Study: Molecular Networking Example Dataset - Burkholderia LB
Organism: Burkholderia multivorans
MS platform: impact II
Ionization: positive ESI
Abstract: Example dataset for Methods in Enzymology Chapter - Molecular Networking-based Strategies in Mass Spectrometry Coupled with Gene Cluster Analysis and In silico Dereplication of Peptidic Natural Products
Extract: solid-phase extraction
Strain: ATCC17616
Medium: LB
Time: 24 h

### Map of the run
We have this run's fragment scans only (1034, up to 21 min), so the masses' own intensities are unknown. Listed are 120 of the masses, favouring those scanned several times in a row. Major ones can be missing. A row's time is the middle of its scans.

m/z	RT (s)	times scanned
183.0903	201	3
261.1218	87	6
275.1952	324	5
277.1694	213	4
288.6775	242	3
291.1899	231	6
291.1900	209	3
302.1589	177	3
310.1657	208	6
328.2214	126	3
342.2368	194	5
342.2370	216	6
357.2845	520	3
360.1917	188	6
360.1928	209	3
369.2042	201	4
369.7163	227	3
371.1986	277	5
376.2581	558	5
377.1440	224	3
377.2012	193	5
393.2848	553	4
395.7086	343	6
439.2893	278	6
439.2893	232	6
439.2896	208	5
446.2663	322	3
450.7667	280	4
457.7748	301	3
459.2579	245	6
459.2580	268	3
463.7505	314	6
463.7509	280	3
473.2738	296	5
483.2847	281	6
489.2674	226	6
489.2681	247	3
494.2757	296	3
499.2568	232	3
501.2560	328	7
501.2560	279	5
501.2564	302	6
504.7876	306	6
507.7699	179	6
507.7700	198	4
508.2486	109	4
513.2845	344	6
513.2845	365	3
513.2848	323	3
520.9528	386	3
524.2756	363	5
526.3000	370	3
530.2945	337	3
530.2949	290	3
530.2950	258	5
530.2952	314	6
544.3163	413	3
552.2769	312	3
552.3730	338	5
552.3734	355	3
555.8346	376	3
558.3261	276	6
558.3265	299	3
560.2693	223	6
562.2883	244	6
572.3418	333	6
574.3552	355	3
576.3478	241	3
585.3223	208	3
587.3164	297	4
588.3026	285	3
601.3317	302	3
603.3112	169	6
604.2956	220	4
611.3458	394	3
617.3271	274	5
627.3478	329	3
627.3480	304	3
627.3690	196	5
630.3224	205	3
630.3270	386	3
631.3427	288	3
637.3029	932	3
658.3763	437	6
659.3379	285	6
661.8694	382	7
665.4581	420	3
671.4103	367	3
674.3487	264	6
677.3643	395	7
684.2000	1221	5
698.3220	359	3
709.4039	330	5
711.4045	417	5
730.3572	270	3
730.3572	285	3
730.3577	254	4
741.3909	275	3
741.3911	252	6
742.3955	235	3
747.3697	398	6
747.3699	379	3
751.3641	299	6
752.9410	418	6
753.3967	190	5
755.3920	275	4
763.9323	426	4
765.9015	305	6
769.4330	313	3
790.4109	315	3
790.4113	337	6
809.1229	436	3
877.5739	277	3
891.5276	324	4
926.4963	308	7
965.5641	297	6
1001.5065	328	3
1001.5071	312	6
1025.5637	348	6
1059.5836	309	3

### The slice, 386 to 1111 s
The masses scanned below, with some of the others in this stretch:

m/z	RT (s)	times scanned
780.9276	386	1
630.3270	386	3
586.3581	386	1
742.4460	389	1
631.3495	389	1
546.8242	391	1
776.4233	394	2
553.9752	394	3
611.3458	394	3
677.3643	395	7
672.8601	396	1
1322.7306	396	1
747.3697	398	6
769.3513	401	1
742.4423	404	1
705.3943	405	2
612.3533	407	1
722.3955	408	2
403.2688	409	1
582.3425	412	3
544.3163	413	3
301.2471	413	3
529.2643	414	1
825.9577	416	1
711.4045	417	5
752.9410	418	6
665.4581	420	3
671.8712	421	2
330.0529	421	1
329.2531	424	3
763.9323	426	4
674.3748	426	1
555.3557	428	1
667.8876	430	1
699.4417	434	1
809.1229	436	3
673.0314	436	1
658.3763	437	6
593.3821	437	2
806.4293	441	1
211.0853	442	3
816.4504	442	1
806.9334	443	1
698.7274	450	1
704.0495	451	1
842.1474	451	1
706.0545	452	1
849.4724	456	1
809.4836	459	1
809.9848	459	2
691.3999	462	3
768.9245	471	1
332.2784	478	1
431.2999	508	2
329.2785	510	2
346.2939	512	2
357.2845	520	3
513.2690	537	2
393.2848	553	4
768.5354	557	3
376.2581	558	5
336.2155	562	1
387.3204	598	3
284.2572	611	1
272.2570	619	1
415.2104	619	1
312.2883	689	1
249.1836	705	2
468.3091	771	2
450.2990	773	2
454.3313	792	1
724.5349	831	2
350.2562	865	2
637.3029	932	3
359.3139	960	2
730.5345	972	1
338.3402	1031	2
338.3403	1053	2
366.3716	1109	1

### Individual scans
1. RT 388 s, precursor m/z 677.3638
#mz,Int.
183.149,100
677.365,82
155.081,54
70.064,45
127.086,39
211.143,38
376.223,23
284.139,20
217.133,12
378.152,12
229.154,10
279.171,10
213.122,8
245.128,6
Likely formula C36H48N6O7 ([M+H]+, ion C36H49N6O7+). Likely class: Polypeptides.
Candidates for C36H48N6O7 [M+H]+, with the chance of each:
  0.11 CC(C)CC(NC(=O)C1CCCN1C(=O)C(Cc1ccccc1)NC(=O)C1CCCN1C(=O)CN)C(=O)NC(Cc1ccccc1)C(=O)O (in silico)
  0.05 CCC(C)C(NC(=O)C1CCCN1C(=O)C(Cc1ccccc1)NC(=O)C1CCCN1C(=O)CN)C(=O)NC(Cc1ccccc1)C(=O)O (in silico)
  0.84 not listed
Peak assignments:
  m/z 70.064 C4H8N+
  m/z 127.086 C6H11N2O+
  m/z 155.081 C7H11N2O2+
  m/z 211.143 C11H19N2O2+
  m/z 213.122 C10H17N2O3+
  m/z 217.133 C13H17N2O+
  m/z 229.154 C11H21N2O3+
  m/z 245.128 C14H17N2O2+
  m/z 279.171 C15H23N2O3+
  m/z 284.139 C16H18N3O2+
  m/z 677.365 precursor

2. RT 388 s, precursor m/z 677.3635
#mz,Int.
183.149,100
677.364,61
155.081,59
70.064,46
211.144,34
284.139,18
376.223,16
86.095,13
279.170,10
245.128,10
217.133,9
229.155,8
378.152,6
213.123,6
Likely formula C36H48N6O7 ([M+H]+, ion C36H49N6O7+). Likely class: Polypeptides.
Candidates for C36H48N6O7 [M+H]+, with the chance of each:
  0.11 CC(C)CC(NC(=O)C1CCCN1C(=O)C(Cc1ccccc1)NC(=O)C1CCCN1C(=O)CN)C(=O)NC(Cc1ccccc1)C(=O)O (in silico)
  0.05 CCC(C)C(NC(=O)C1CCCN1C(=O)C(Cc1ccccc1)NC(=O)C1CCCN1C(=O)CN)C(=O)NC(Cc1ccccc1)C(=O)O (in silico)
  0.84 not listed
Peak assignments:
  m/z 70.064 C4H8N+
  m/z 86.095 C5H12N+
  m/z 155.081 C7H11N2O2+
  m/z 211.144 C11H19N2O2+
  m/z 213.123 C10H17N2O3+
  m/z 217.133 C13H17N2O+
  m/z 229.155 C11H21N2O3+
  m/z 245.128 C14H17N2O2+
  m/z 279.170 C15H23N2O3+
  m/z 677.364 precursor

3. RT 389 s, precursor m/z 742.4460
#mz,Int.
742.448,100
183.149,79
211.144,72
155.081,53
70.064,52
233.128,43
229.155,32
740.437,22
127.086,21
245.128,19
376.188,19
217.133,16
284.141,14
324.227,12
Likely formula C38H59N7O8 ([M+H]+, ion C38H60N7O8+).
Candidates for C38H59N7O8 [M+H]+, with the chance of each:
  0.27 CCC(C)C(NC(=O)C(NC(=O)C1CCCN1C(=O)C(Cc1ccccc1)NC(=O)C1CCCN1C(=O)CN)C(C)CC)C(=O)NC(C(=O)O)C(C)C
  0.10 CCC(C)C(NC(=O)C1CCCN1C(=O)C(Cc1ccccc1)NC(=O)C1CCCN1C(=O)CN)C(=O)NC(CC(C)C)C(=O)NC(C(=O)O)C(C)C
  0.63 not listed
Peak assignments:
  m/z 70.064 C4H8N+
  m/z 127.086 C6H11N2O+
  m/z 155.081 C7H11N2O2+
  m/z 211.144 C11H19N2O2+
  m/z 217.133 C13H17N2O+
  m/z 229.155 C11H21N2O3+
  m/z 233.128 C13H17N2O2+
  m/z 245.128 C14H17N2O2+
  m/z 284.141 C21H18N+
  m/z 324.227 C17H30N3O3+
  m/z 742.448 precursor

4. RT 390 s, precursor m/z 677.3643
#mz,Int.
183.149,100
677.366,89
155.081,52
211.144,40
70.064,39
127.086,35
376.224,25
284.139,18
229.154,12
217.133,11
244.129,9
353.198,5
Likely formula C36H48N6O7 ([M+H]+, ion C36H49N6O7+). Likely class: Polypeptides.
Candidates for C36H48N6O7 [M+H]+, with the chance of each:
  0.11 CC(C)CC(NC(=O)C1CCCN1C(=O)C(Cc1ccccc1)NC(=O)C1CCCN1C(=O)CN)C(=O)NC(Cc1ccccc1)C(=O)O (in silico)
  0.05 CCC(C)C(NC(=O)C1CCCN1C(=O)C(Cc1ccccc1)NC(=O)C1CCCN1C(=O)CN)C(=O)NC(Cc1ccccc1)C(=O)O (in silico)
  0.84 not listed
Peak assignments:
  m/z 70.064 C4H8N+
  m/z 127.086 C6H11N2O+
  m/z 155.081 C7H11N2O2+
  m/z 211.144 C11H19N2O2+
  m/z 217.133 C13H17N2O+
  m/z 229.154 C11H21N2O3+
  m/z 353.198 C25H25N2+
  m/z 677.366 precursor

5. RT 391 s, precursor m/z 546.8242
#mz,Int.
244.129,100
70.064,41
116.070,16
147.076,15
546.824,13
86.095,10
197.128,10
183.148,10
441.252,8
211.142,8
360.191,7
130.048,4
Small ions: 116.070 C5H10NO2+, 86.095 C5H12N+, 70.064 C4H8N+.

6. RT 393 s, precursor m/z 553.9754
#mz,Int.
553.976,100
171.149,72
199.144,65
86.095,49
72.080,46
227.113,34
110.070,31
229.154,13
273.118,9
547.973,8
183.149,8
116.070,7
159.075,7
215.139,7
Small ions: 171.149 C9H19N2O+, 159.075 C6H11N2O3+, 116.070 C5H10NO2+, 110.070 C5H8N3+, 86.095 C5H12N+, 72.080 C4H10N+.

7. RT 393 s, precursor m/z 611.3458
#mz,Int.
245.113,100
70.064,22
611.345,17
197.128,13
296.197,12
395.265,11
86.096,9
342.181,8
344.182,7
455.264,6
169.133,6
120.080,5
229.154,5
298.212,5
Small ions: 169.133 C9H17N2O+, 120.080 C8H10N+, 86.096 C5H12N+, 70.064 C4H8N+.

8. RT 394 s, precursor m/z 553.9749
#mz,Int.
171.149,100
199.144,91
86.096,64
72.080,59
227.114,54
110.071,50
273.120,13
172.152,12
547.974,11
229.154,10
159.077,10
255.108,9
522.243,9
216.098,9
Small ions: 171.149 C9H19N2O+, 86.096 C5H12N+, 72.080 C4H10N+.

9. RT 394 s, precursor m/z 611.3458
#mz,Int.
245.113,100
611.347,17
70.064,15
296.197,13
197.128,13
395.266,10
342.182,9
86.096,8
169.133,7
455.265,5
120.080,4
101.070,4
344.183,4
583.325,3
Small ions: 169.133 C9H17N2O+, 86.096 C5H12N+, 70.064 C4H8N+.

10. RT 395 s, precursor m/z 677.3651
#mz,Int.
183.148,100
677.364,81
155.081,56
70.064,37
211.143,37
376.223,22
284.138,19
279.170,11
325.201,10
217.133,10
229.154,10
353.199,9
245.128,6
Likely formula C36H48N6O7 ([M+H]+, ion C36H49N6O7+).
Candidates for C36H48N6O7 [M+H]+, with the chance of each:
  0.11 CC(C)CC(NC(=O)C1CCCN1C(=O)C(Cc1ccccc1)NC(=O)C1CCCN1C(=O)CN)C(=O)NC(Cc1ccccc1)C(=O)O (in silico)
  0.05 CCC(C)C(NC(=O)C1CCCN1C(=O)C(Cc1ccccc1)NC(=O)C1CCCN1C(=O)CN)C(=O)NC(Cc1ccccc1)C(=O)O (in silico)
  0.84 not listed
Peak assignments:
  m/z 70.064 C4H8N+
  m/z 155.081 C7H11N2O2+
  m/z 211.143 C11H19N2O2+
  m/z 217.133 C13H17N2O+
  m/z 229.154 C11H21N2O3+
  m/z 245.128 C14H17N2O2+
  m/z 279.170 C15H23N2O3+
  m/z 284.138 C16H18N3O2+
  m/z 677.364 precursor

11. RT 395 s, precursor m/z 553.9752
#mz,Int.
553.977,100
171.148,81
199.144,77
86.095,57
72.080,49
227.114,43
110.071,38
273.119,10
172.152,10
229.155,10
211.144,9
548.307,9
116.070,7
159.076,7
Small ions: 116.070 C5H10NO2+, 86.095 C5H12N+, 72.080 C4H10N+.

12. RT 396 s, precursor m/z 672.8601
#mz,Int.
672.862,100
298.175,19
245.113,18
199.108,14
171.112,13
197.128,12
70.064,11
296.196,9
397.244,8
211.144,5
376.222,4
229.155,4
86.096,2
Small ions: 86.096 C5H12N+, 70.064 C4H8N+.

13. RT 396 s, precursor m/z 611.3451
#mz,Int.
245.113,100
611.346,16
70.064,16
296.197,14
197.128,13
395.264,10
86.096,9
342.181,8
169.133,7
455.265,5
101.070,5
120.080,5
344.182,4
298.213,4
Small ions: 169.133 C9H17N2O+, 86.096 C5H12N+, 70.064 C4H8N+.

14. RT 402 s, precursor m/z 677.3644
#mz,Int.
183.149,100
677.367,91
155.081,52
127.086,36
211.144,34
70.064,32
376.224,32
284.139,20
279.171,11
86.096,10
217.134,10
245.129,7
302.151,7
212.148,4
Likely formula C36H48N6O7 ([M+H]+, ion C36H49N6O7+). Likely class: Polypeptides. A better scan would help confirm this.
Candidates for C36H48N6O7 [M+H]+, with the chance of each:
  0.09 CC(C)CC(NC(=O)C1CCCN1C(=O)C(Cc1ccccc1)NC(=O)C1CCCN1C(=O)CN)C(=O)NC(Cc1ccccc1)C(=O)O (in silico)
  0.04 CCC(C)C(NC(=O)C1CCCN1C(=O)C(Cc1ccccc1)NC(=O)C1CCCN1C(=O)CN)C(=O)NC(Cc1ccccc1)C(=O)O (in silico)
  0.87 not listed
Peak assignments:
  m/z 70.064 C4H8N+
  m/z 86.096 C5H12N+
  m/z 127.086 C6H11N2O+
  m/z 155.081 C7H11N2O2+
  m/z 211.144 C11H19N2O2+
  m/z 279.171 C18H21N3+•
  m/z 677.367 precursor

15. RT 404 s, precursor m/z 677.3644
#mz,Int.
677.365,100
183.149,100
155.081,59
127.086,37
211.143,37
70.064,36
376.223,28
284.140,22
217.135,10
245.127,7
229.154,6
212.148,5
Likely formula C36H48N6O7 ([M+H]+, ion C36H49N6O7+). Likely class: Polypeptides.
Candidates for C36H48N6O7 [M+H]+, with the chance of each:
  0.11 CC(C)CC(NC(=O)C1CCCN1C(=O)C(Cc1ccccc1)NC(=O)C1CCCN1C(=O)CN)C(=O)NC(Cc1ccccc1)C(=O)O (in silico)
  0.05 CCC(C)C(NC(=O)C1CCCN1C(=O)C(Cc1ccccc1)NC(=O)C1CCCN1C(=O)CN)C(=O)NC(Cc1ccccc1)C(=O)O (in silico)
  0.84 not listed
Peak assignments:
  m/z 70.064 C4H8N+
  m/z 127.086 C6H11N2O+
  m/z 155.081 C7H11N2O2+
  m/z 211.143 C11H19N2O2+
  m/z 229.154 C11H21N2O3+
  m/z 245.127 C14H17N2O2+
  m/z 284.140 C18H20O3+•
  m/z 677.365 precursor

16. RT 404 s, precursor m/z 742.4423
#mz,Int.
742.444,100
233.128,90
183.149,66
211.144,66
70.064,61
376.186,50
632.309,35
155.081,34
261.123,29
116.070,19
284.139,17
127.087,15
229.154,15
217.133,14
Likely formula C38H59N7O8 ([M+H]+, ion C38H60N7O8+).
Candidates for C38H59N7O8 [M+H]+, with the chance of each:
  0.27 CCC(C)C(NC(=O)C(NC(=O)C1CCCN1C(=O)C(Cc1ccccc1)NC(=O)C1CCCN1C(=O)CN)C(C)CC)C(=O)NC(C(=O)O)C(C)C
  0.10 CCC(C)C(NC(=O)C1CCCN1C(=O)C(Cc1ccccc1)NC(=O)C1CCCN1C(=O)CN)C(=O)NC(CC(C)C)C(=O)NC(C(=O)O)C(C)C
  0.63 not listed
Peak assignments:
  m/z 70.064 C4H8N+
  m/z 116.070 C5H10NO2+
  m/z 127.087 C6H11N2O+
  m/z 155.081 C7H11N2O2+
  m/z 211.144 C11H19N2O2+
  m/z 217.133 C13H17N2O+
  m/z 229.154 C11H21N2O3+
  m/z 233.128 C13H17N2O2+
  m/z 261.123 C14H17N2O3+
  m/z 742.444 precursor

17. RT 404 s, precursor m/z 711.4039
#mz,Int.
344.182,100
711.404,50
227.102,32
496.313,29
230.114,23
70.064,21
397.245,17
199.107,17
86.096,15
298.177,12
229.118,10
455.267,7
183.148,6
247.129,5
Small ions: 86.096 C5H12N+, 70.064 C4H8N+.

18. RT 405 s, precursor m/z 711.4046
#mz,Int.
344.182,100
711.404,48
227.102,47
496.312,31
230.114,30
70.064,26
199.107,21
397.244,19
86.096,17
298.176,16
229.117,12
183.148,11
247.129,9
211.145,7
Small ions: 86.096 C5H12N+, 70.064 C4H8N+.

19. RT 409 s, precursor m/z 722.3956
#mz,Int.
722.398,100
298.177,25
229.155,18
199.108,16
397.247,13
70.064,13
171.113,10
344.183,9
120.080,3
Small ions: 120.080 C8H10N+, 70.064 C4H8N+.

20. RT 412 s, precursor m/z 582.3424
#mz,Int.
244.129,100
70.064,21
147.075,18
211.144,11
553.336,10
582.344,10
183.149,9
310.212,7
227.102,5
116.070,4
Small ions: 147.075 C5H11N2O3+, 70.064 C4H8N+.

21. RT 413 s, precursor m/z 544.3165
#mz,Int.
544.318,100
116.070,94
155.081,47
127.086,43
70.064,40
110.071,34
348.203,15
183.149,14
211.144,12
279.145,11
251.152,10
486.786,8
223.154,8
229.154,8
Small ions: 127.086 C6H11N2O+, 116.070 C5H10NO2+, 70.064 C4H8N+.

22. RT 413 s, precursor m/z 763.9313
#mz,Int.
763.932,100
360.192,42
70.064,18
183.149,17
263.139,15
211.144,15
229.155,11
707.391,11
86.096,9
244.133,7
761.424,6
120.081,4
Small ions: 120.081 C8H10N+, 86.096 C5H12N+, 70.064 C4H8N+.

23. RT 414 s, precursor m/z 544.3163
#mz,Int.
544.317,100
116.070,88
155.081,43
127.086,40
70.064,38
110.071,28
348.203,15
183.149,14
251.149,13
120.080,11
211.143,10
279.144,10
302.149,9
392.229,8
Small ions: 120.080 C8H10N+, 116.070 C5H10NO2+, 70.064 C4H8N+.

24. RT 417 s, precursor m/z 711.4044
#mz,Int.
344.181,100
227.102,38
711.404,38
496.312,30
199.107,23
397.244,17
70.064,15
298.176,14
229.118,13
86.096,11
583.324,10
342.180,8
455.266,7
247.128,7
Small ions: 86.096 C5H12N+, 70.064 C4H8N+.

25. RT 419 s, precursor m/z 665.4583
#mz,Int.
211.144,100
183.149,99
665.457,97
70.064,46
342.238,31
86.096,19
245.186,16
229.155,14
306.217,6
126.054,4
Tentative composition C34H61N6O7+. Likely class: Carboxylic acids and derivatives.
Peak assignments:
  m/z 70.064 C4H8N+
  m/z 86.096 C5H12N+
  m/z 126.054 C6H8NO2+
  m/z 211.144 C11H19N2O2+
  m/z 229.155 C11H21N2O3+
  m/z 245.186 C12H25N2O3+
  m/z 306.217 C17H28N3O2+
  m/z 342.238 C17H32N3O4+
  m/z 665.457 precursor

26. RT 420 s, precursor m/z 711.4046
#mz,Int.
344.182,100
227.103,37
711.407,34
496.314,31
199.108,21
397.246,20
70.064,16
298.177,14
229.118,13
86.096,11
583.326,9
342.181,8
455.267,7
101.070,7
Small ions: 101.070 C4H9N2O+, 86.096 C5H12N+, 70.064 C4H8N+.

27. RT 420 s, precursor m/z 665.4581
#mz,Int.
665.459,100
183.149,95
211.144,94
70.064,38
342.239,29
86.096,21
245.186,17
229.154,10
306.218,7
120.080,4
Tentative composition C34H61N6O7+. Likely class: Carboxylic acids and derivatives.
Peak assignments:
  m/z 70.064 C4H8N+
  m/z 86.096 C5H12N+
  m/z 120.080 C8H10N+
  m/z 211.144 C11H19N2O2+
  m/z 229.154 C11H21N2O3+
  m/z 245.186 C12H25N2O3+
  m/z 665.459 precursor

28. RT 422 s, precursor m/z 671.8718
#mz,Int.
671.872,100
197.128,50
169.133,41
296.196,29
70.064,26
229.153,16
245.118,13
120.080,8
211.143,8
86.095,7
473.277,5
Small ions: 169.133 C9H17N2O+, 120.080 C8H10N+, 86.095 C5H12N+, 70.064 C4H8N+.

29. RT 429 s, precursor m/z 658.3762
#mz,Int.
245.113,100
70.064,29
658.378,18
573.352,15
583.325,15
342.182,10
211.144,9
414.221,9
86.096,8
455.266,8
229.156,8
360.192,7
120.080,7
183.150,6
Small ions: 120.080 C8H10N+, 86.096 C5H12N+, 70.064 C4H8N+.

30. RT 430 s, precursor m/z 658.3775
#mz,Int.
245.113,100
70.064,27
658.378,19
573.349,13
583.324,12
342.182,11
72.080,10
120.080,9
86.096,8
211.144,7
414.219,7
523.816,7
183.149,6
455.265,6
Small ions: 120.080 C8H10N+, 86.096 C5H12N+, 72.080 C4H10N+, 70.064 C4H8N+.

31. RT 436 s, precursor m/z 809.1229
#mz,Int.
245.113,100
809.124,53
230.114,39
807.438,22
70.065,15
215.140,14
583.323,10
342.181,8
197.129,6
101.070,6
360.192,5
Small ions: 101.070 C4H9N2O+, 70.065 C4H8N+.

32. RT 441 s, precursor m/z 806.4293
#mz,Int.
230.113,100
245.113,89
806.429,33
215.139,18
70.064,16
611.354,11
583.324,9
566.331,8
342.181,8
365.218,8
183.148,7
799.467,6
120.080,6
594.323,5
Small ions: 120.080 C8H10N+, 70.064 C4H8N+.

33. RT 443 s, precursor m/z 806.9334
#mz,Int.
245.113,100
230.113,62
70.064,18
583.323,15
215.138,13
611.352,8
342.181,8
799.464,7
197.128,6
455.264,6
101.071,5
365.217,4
Small ions: 101.071 C4H9N2O+, 70.064 C4H8N+.

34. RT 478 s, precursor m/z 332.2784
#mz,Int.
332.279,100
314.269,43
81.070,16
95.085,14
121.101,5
Tentative composition C18H38NO4+.
Peak assignments:
  m/z 81.070 C6H9+
  m/z 95.085 C7H11+
  m/z 121.101 C9H13+
  m/z 314.269 C18H36NO3+ (loss of H2O)
  m/z 332.279 precursor

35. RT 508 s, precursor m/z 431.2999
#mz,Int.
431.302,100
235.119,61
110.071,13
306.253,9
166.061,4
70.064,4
Small ions: 70.064 C4H8N+. Formula candidates: C24H39N4O3+, score 0.13.

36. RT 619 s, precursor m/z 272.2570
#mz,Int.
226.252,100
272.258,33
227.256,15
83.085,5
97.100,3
[M+H]+ of C16H33NO2; a weak lead is 2-aminohexadecanoic acid, CCCCCCCCCCCCCCC(N)C(=O)O or something close to it.
Peak assignments:
  m/z 83.085 C6H11+ (loss of C10H23NO2)
  m/z 226.252 C15H32N+ (loss of CH2O2)
  m/z 272.258 precursor

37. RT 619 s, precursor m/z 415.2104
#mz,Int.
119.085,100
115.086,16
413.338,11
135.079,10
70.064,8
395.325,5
[M+H-H2O]+ of C24H32O7; best candidate, uncertain: Schizandrin, COc1cc2c(c(OC)c1OC)-c1c(cc(OC)c(OC)c1OC)CC(C)(O)C(C)C2.
Peak assignments:
  m/z 119.085 C9H11+
  m/z 135.079 C9H11O+

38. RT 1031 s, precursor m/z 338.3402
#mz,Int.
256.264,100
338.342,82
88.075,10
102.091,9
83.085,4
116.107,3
Ion formula C22H44NO+; adduct and structure open.

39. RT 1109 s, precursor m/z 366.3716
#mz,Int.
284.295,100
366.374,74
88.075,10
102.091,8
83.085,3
[M+H]+ of C24H47NO; probably N-cyclohexyloctadecanamide, CCCCCCCCCCCCCCCCCC(=O)NC1CCCCC1 or a near isomer.
Peak assignments:
  m/z 88.075 C4H10NO+
  m/z 102.091 C5H12NO+
  m/z 284.295 C18H38NO+ (loss of C6H10)
  m/z 366.374 precursor

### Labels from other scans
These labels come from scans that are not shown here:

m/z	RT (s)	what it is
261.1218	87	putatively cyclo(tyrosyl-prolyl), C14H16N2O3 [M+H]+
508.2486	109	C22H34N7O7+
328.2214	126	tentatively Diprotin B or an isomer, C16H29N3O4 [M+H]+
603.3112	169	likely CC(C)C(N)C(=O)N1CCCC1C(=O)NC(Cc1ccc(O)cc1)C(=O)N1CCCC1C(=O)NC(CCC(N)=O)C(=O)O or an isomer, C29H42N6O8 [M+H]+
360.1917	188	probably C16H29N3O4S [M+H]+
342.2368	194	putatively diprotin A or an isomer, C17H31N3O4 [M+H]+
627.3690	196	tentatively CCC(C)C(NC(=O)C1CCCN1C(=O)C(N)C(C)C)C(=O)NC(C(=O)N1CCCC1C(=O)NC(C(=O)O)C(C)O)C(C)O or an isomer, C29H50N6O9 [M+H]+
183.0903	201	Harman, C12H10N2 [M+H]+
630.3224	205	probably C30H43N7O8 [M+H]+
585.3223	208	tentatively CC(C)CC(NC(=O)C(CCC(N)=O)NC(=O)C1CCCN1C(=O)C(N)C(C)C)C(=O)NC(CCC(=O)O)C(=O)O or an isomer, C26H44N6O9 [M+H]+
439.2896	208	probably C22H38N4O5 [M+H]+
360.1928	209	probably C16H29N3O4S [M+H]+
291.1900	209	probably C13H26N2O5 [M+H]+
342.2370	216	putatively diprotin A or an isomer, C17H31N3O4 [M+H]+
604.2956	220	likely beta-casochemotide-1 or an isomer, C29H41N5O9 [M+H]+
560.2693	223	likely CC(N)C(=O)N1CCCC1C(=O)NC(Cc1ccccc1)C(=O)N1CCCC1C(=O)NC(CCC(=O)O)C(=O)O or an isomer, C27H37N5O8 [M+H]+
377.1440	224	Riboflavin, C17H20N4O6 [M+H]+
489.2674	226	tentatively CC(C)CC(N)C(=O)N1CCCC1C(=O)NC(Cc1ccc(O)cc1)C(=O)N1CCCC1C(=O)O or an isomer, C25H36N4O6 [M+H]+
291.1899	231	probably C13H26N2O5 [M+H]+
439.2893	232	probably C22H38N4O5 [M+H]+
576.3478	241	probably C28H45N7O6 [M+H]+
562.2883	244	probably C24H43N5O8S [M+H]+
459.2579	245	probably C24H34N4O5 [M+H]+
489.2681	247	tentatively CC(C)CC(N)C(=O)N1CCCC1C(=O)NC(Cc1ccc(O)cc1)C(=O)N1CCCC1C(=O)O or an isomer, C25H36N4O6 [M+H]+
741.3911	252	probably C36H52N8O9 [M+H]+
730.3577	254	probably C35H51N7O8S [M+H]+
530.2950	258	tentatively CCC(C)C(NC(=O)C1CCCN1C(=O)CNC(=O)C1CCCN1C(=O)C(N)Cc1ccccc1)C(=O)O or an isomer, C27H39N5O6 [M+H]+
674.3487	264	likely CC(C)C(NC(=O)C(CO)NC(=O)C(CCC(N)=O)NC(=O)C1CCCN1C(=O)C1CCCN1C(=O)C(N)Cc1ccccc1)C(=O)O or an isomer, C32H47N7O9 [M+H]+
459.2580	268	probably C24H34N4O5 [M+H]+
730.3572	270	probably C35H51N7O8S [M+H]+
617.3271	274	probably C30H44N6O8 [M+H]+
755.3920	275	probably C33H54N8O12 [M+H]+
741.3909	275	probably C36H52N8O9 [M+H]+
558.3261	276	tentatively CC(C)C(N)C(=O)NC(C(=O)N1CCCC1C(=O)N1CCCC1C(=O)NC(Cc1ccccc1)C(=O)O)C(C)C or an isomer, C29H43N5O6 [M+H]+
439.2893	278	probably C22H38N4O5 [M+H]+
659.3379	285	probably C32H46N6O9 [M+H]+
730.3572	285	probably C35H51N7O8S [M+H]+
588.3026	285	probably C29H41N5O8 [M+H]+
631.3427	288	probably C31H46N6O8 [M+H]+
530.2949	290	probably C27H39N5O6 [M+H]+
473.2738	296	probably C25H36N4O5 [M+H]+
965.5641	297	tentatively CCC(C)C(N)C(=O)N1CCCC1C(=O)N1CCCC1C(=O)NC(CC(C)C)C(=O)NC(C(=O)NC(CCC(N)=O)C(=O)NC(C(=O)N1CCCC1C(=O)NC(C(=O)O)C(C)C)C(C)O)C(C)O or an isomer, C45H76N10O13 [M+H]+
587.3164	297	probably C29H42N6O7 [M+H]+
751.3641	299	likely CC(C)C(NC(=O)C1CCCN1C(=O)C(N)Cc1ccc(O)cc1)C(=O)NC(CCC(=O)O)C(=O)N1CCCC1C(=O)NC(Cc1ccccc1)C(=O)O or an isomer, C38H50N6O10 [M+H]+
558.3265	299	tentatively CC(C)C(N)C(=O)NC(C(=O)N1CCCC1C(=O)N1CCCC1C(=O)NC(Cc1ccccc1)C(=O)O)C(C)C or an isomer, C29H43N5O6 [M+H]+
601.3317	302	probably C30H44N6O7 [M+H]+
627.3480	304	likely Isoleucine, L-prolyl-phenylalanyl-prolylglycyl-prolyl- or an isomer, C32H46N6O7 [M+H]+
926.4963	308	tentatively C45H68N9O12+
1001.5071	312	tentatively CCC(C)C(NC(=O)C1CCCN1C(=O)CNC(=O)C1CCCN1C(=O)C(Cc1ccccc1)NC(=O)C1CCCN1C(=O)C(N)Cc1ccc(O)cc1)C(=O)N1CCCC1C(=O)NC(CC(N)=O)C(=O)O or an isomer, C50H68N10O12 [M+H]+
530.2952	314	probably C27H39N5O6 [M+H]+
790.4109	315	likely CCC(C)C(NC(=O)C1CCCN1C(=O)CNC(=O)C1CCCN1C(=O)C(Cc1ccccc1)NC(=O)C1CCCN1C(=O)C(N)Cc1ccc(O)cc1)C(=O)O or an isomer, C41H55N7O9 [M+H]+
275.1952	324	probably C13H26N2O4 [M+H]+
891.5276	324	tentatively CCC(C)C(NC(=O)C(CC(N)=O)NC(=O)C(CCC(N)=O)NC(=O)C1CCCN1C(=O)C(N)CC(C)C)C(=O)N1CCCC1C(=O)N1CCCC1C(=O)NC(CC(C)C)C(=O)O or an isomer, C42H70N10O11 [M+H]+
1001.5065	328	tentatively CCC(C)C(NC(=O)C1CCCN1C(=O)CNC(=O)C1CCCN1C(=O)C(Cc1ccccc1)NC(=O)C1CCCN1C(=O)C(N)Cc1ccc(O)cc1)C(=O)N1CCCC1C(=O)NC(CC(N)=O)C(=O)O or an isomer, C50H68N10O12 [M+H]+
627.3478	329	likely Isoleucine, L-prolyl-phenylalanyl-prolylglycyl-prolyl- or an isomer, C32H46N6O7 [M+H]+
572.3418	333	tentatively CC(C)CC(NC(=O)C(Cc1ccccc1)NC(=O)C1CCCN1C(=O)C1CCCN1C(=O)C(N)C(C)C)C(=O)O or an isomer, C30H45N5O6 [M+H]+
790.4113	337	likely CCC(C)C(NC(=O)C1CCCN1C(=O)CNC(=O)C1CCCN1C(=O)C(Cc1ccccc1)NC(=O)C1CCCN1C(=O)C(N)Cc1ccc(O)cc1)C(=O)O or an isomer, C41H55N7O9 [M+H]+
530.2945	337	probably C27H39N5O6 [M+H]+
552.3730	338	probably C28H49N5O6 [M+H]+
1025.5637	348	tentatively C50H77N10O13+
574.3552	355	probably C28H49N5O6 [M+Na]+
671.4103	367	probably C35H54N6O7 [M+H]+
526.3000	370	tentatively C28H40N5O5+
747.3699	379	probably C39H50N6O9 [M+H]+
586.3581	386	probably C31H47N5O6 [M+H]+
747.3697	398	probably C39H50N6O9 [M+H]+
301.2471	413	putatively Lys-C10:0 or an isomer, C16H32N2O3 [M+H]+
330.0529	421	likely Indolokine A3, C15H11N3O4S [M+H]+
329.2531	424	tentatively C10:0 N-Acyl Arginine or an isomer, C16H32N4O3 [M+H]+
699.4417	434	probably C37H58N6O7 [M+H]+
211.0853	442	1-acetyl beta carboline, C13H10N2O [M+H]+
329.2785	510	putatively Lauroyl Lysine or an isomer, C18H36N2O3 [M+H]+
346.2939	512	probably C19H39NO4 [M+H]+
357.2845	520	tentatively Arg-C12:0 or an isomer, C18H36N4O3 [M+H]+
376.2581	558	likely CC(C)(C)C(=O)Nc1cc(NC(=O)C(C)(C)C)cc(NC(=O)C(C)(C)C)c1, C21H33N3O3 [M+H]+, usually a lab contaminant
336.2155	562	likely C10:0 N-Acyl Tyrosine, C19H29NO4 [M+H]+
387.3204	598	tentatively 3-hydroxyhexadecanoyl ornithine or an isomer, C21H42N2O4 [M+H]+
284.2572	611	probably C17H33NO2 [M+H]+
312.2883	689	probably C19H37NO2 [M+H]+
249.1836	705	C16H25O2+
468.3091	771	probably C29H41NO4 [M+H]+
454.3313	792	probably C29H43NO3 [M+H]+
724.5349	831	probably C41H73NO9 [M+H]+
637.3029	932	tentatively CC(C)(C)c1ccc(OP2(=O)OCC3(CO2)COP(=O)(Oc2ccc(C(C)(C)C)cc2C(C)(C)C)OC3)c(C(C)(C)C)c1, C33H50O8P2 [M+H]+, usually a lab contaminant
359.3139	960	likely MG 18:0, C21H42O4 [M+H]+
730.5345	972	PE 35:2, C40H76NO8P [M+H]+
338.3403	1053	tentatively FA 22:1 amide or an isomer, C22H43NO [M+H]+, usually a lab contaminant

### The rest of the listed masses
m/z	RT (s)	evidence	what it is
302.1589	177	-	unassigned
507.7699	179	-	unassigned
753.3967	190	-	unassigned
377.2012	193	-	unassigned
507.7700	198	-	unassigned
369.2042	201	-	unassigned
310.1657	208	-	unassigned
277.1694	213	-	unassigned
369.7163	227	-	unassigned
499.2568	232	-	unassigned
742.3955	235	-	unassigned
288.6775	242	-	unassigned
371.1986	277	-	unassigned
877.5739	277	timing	probably [2M+H]+ of the molecule that gives 439.2893 (C22H38N4O5)
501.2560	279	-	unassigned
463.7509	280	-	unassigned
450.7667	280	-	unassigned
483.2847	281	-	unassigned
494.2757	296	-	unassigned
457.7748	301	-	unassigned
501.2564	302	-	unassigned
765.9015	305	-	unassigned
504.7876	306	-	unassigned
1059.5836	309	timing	probably [2M+H]+ of the molecule that gives 530.2952 (C27H39N5O6)
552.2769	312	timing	probably [M+Na]+ of the molecule that gives 530.2952 (C27H39N5O6)
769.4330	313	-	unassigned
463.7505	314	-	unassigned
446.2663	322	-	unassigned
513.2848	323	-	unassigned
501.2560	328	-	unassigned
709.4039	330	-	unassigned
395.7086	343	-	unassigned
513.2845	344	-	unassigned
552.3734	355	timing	probably [M+H]+ of the molecule that gives 574.3552 (C28H49N5O6)
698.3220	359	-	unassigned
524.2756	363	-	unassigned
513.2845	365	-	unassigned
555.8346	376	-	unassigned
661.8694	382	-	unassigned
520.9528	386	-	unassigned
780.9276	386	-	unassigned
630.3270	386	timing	probably [M+2Na-H]+ of the molecule that gives 586.3581 (C31H47N5O6)
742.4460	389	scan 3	probably C38H59N7O8 [M+H]+
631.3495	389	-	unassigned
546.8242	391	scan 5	unassigned
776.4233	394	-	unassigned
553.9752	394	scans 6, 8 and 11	unassigned
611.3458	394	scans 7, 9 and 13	unassigned
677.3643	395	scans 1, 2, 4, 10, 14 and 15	probably C36H48N6O7 [M+H]+
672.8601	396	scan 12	unassigned
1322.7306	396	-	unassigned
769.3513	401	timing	probably [M+Na]+ of the molecule that gives 747.3697 (C39H50N6O9)
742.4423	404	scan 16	probably C38H59N7O8 [M+H]+
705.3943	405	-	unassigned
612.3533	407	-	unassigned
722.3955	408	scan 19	unassigned
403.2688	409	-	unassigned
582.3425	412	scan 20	unassigned
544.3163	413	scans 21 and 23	unassigned
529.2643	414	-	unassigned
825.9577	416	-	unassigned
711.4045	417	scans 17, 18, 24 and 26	unassigned
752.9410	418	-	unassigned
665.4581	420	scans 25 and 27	tentatively C34H61N6O7+
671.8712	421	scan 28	unassigned
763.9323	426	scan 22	unassigned
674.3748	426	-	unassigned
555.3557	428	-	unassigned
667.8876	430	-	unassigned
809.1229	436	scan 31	unassigned
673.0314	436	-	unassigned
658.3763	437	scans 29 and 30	unassigned
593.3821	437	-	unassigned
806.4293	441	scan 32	unassigned
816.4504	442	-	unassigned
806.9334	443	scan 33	unassigned
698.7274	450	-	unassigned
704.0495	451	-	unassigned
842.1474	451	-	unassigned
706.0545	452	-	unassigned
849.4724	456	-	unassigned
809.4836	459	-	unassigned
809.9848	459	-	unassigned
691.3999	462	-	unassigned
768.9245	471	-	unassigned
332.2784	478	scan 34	tentatively C18H38NO4+
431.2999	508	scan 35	unassigned
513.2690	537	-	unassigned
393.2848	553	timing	probably [M+NH4]+ of the molecule that gives 376.2581 (C21H33N3O3), usually a lab contaminant
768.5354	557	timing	probably [2M+NH4]+ of the molecule that gives 376.2581 (C21H33N3O3), usually a lab contaminant
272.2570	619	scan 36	tentatively 2-aminohexadecanoic acid or an isomer, C16H33NO2 [M+H]+
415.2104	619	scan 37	tentatively Schizandrin, C24H32O7 [M+H-H2O]+
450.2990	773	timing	probably [M+H-H2O]+ of the molecule that gives 468.3091 (C29H41NO4)
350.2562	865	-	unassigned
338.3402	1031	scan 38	probably C22H44NO+
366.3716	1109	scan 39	likely N-cyclohexyloctadecanamide or an isomer, C24H47NO [M+H]+, usually a lab contaminant
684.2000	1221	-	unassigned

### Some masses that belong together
- At 278 s, 2 masses probably come from one molecule, C22H38N4O5: 439.2893 [M+H]+ and 877.5739 [2M+H]+.
- At 314 s, 3 masses probably come from one molecule, C27H39N5O6: 530.2952 [M+H]+, 552.2769 [M+Na]+ and 1059.5836 [2M+H]+.
- At 355 s, 2 masses probably come from one molecule, C28H49N5O6: 574.3552 [M+Na]+ and 552.3734 [M+H]+.
- At 386 s, 2 masses probably come from one molecule, C31H47N5O6: 586.3581 [M+H]+ and 630.3270 [M+2Na-H]+.
- At 398 s, 2 masses probably come from one molecule, C39H50N6O9: 747.3697 [M+H]+ and 769.3513 [M+Na]+.
- At 558 s, 3 masses probably come from one molecule, likely CC(C)(C)C(=O)Nc1cc(NC(=O)C(C)(C)C)cc(NC(=O)C(C)(C)C)c1 (C21H33N3O3), usually a lab contaminant: 376.2581 [M+H]+, 393.2848 [M+NH4]+ and 768.5354 [2M+NH4]+.
- At 771 s, 2 masses probably come from one molecule, C29H41NO4: 468.3091 [M+H]+ and 450.2990 [M+H-H2O]+.